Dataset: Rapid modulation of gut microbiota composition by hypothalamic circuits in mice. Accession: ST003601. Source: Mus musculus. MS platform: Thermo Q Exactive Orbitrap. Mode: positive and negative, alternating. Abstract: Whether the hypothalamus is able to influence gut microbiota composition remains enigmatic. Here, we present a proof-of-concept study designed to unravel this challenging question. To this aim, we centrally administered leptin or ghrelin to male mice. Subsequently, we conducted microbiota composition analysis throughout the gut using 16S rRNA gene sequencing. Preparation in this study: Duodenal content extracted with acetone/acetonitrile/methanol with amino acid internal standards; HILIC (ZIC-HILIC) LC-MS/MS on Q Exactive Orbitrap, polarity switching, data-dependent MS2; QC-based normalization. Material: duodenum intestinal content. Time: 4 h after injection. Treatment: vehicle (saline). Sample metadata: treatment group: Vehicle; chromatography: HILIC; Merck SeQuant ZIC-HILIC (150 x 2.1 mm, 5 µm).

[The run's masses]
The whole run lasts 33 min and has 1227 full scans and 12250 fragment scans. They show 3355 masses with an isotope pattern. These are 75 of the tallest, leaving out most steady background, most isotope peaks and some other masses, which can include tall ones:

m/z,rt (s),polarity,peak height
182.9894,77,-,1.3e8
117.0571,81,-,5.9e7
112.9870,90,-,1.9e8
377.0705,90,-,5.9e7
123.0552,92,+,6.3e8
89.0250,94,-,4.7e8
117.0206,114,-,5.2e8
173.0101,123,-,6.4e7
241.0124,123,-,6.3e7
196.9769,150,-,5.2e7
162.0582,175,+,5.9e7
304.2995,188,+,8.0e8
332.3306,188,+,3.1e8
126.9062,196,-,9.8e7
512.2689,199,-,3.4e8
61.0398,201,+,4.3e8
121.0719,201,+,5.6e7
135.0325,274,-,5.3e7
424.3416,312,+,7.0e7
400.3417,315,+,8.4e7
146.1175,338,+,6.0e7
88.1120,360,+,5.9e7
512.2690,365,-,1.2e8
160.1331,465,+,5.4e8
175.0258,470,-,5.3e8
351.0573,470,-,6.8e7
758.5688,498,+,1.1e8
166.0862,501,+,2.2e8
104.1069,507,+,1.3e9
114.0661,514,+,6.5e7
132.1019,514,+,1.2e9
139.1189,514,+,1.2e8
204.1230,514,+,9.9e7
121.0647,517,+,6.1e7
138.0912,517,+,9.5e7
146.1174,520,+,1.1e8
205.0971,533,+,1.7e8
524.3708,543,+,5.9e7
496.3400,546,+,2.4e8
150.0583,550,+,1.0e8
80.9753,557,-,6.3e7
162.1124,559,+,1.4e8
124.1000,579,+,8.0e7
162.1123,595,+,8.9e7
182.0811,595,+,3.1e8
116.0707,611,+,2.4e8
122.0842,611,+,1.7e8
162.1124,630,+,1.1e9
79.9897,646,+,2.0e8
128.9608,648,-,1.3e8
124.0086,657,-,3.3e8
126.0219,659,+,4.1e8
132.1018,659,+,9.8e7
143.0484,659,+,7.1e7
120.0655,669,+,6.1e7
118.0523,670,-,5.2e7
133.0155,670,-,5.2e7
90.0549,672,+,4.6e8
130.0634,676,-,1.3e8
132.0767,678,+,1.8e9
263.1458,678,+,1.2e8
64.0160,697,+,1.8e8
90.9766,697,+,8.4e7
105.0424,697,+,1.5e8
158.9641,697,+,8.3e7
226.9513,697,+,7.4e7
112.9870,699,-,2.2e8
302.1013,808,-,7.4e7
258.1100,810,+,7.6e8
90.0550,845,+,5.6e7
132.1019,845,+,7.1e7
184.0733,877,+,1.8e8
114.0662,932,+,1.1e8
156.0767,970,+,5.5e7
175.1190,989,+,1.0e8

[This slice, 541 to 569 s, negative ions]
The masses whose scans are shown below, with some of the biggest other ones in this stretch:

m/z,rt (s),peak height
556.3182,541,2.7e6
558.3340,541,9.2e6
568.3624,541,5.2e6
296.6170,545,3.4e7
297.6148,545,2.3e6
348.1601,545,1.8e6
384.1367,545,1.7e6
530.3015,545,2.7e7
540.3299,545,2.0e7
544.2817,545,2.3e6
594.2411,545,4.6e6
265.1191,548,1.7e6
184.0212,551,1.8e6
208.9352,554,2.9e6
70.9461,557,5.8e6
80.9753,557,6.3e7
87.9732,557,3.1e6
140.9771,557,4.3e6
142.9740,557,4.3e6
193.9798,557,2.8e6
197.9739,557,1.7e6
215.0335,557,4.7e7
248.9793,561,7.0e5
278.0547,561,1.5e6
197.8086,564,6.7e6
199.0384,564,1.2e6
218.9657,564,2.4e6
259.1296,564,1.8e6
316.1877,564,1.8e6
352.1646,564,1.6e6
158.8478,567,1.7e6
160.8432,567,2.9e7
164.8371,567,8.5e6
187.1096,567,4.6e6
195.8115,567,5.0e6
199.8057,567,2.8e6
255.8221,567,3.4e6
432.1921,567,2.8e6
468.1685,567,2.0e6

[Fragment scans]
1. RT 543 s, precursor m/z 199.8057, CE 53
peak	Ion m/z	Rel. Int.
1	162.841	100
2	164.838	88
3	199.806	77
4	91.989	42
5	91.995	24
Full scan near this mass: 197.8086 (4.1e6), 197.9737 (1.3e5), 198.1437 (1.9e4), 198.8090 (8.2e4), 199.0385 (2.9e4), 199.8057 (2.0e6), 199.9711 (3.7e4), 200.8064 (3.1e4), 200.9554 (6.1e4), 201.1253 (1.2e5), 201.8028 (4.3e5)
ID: Likely inorganic or metal-containing ion. A better scan would help confirm this.

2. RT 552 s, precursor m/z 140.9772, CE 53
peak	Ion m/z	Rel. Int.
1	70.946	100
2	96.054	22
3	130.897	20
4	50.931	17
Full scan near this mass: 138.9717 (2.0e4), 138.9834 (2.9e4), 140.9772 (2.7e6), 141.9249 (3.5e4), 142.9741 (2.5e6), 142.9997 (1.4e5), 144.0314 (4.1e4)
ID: Likely inorganic or metal-containing ion.

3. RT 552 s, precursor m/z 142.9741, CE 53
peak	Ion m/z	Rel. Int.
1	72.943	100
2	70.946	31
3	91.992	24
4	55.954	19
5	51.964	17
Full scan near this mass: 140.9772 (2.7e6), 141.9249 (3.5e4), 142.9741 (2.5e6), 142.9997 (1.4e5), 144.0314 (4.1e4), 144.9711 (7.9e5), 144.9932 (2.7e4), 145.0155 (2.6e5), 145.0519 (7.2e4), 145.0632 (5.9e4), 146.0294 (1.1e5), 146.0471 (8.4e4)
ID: Likely inorganic or metal-containing ion.

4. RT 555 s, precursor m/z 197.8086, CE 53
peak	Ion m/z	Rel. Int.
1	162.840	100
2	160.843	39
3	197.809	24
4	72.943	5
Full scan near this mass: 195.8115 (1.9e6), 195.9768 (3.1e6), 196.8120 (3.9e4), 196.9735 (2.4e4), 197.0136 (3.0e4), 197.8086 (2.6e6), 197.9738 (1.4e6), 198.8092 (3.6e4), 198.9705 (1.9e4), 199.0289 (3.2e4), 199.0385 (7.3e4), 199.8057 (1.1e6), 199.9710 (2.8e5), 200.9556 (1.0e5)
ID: Likely inorganic or metal-containing ion.

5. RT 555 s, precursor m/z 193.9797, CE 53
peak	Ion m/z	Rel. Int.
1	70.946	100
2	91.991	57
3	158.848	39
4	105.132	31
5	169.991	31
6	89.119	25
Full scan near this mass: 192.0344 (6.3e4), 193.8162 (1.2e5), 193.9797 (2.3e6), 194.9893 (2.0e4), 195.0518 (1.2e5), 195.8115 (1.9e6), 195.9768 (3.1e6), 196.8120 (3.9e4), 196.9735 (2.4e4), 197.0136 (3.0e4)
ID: Likely inorganic or metal-containing ion. A better scan would help confirm this.

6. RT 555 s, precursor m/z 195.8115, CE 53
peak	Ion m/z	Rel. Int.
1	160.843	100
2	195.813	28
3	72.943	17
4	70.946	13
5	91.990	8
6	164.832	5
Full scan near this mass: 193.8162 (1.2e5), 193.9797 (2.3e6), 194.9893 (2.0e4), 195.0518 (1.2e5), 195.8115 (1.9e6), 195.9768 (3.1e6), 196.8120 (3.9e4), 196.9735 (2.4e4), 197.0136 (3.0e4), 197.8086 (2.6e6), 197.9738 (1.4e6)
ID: Likely inorganic or metal-containing ion. The spectrum may be mixed.

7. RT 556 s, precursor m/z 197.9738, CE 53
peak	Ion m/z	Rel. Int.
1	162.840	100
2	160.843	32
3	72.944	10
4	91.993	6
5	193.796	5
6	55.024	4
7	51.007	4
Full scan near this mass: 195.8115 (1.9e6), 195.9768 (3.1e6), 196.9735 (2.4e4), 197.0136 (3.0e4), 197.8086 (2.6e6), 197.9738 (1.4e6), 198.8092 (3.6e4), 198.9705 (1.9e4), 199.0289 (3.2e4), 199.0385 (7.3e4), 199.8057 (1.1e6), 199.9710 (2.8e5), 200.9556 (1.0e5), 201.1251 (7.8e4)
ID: Likely inorganic or metal-containing ion. The spectrum may be mixed.

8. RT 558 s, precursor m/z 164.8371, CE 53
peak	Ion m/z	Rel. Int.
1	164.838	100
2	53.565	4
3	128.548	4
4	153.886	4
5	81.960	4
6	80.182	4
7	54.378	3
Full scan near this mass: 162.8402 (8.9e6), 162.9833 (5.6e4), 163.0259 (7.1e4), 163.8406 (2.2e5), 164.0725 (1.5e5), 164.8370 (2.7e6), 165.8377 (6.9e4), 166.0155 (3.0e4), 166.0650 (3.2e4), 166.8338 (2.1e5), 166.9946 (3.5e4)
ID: Likely inorganic or metal-containing ion. A better scan would help confirm this.

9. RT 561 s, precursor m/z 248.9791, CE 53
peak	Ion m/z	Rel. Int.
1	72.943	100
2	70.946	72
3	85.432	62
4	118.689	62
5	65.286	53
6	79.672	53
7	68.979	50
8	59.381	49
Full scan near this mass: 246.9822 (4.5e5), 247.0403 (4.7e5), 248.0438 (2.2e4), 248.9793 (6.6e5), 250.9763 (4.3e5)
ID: Likely inorganic or metal-containing ion. A better scan would help confirm this.

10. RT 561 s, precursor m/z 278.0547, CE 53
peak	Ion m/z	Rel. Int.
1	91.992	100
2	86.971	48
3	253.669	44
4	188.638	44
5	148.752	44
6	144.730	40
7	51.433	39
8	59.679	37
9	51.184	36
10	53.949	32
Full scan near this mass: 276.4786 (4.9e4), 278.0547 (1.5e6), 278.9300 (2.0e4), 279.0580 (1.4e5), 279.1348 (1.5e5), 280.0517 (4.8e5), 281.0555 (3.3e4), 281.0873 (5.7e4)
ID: [M-H]- of C8H14N3O6P; best candidate, uncertain: Cidofovir, Nc1ccn(CC(CO)OCP(=O)(O)O)c(=O)n1. Some main peaks are unassigned, so the spectrum may be mixed.

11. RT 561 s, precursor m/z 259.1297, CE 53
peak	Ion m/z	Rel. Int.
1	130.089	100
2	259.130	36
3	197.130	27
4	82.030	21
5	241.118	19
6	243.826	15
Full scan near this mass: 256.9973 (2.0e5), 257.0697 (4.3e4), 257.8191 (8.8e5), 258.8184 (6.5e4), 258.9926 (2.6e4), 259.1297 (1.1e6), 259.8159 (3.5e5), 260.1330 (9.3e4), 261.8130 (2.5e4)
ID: Mass differences fit H2O to 241.118. Peaks explained: 197.130 C10H17N2O2-, 82.030 C4H4NO-. Likely formula C11H20N2O5 ([M-H]-, ion C11H19N2O5-). Some main peaks are unassigned, so the spectrum may be mixed.

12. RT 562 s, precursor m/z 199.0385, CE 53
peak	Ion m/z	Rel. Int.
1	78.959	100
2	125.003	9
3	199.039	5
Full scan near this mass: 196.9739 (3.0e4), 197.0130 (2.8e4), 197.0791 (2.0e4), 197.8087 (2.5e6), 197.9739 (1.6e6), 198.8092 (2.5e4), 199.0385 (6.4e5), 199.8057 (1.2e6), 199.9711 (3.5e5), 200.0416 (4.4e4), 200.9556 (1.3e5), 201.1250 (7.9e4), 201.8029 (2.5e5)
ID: Likely inorganic or metal-containing ion. A better scan would help confirm this.

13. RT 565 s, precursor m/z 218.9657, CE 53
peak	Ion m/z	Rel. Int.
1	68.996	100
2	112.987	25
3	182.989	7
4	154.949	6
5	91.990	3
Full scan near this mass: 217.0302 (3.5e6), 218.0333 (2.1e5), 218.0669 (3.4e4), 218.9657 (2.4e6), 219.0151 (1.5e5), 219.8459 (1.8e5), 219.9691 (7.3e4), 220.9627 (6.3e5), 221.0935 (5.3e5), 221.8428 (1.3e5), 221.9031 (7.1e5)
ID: Assigned product ions: 182.989 C3HF6O2-, 68.996 CF3-. Likely formula C3H2F6O2 ([M+Cl]-, ion C3H2ClF6O2-).
Possible structures for C3H2F6O2 [M+Cl]- (probability): 1,1,1,3,3,3-hexafluoropropane-2,2-diol, OC(O)(C(F)(F)F)C(F)(F)F (0.57) | none of these (0.43)

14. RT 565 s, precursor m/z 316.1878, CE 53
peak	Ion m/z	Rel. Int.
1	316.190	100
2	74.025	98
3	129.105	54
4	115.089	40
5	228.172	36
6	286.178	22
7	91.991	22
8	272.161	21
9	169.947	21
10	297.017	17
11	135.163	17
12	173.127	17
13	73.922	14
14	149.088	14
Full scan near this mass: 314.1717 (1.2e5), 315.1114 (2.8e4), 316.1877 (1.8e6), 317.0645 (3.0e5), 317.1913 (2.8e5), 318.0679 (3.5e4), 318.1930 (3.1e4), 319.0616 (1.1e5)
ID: Mass differences fit CH2O to 286.178. Likely formula C14H27N3O5 ([M-H]-, ion C14H26N3O5-). A better scan would help confirm this.

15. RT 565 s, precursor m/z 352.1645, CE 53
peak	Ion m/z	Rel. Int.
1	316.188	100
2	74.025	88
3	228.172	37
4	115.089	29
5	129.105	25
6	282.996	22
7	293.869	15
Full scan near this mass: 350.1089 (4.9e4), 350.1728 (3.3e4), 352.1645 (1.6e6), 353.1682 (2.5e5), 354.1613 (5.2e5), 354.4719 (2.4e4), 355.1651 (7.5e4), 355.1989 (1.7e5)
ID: Comes out with scan 14, and together they fit one molecule, C14H27N3O5, as [M-H]- there and [M+Cl]- here. So this ion is probably C14H27ClN3O5-.

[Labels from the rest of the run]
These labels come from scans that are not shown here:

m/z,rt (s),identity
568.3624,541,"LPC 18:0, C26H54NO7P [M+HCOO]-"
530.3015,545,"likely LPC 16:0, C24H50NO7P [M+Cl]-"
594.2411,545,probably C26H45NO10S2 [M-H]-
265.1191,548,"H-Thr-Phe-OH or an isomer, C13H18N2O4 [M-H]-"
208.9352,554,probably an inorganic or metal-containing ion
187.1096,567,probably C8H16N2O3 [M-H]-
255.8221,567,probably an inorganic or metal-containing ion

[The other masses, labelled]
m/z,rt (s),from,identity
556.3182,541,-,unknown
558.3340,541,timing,probably [M+Cl]- of the molecule that gives 568.3624 (LPC 18:0)
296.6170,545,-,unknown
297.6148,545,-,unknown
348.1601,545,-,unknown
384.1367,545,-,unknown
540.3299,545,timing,probably [M+HCOO]- of the molecule that gives 530.3015 (likely LPC 16:0)
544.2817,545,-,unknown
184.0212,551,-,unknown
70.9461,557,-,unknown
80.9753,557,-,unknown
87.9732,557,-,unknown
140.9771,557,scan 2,probably an inorganic or metal-containing ion
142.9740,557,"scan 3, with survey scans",probably an isotope peak of 140.9771
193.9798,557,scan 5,probably an inorganic or metal-containing ion
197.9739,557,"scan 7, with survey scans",probably an isotope peak of 195.9768
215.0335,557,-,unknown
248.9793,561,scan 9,probably an inorganic or metal-containing ion
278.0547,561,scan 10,"tentatively Cidofovir, C8H14N3O6P [M-H]- (the spectrum may be mixed)"
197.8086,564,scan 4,probably an inorganic or metal-containing ion
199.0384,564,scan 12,probably an inorganic or metal-containing ion
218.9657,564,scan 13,probably C3H2F6O2 [M+Cl]-
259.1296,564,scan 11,probably C11H20N2O5 [M-H]- (the spectrum may be mixed)
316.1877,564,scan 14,probably C14H27N3O5 [M-H]-
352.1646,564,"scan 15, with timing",probably [M+Cl]- of the molecule that gives 316.1877 (C14H27N3O5)
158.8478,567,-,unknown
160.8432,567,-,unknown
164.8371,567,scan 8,probably an inorganic or metal-containing ion
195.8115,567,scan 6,probably an inorganic or metal-containing ion
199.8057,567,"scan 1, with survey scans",probably an isotope peak of 197.8086
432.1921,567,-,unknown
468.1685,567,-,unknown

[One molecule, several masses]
- At 541 s, 2 masses probably come from one molecule, LPC 18:0 (C26H54NO7P): 568.3624 [M+HCOO]- and 558.3340 [M+Cl]-.
- At 545 s, 2 masses probably come from one molecule, likely LPC 16:0 (C24H50NO7P): 530.3015 [M+Cl]- and 540.3299 [M+HCOO]-.
- At 564 s, 2 masses probably come from one molecule, C14H27N3O5: 316.1877 [M-H]- and 352.1646 [M+Cl]-.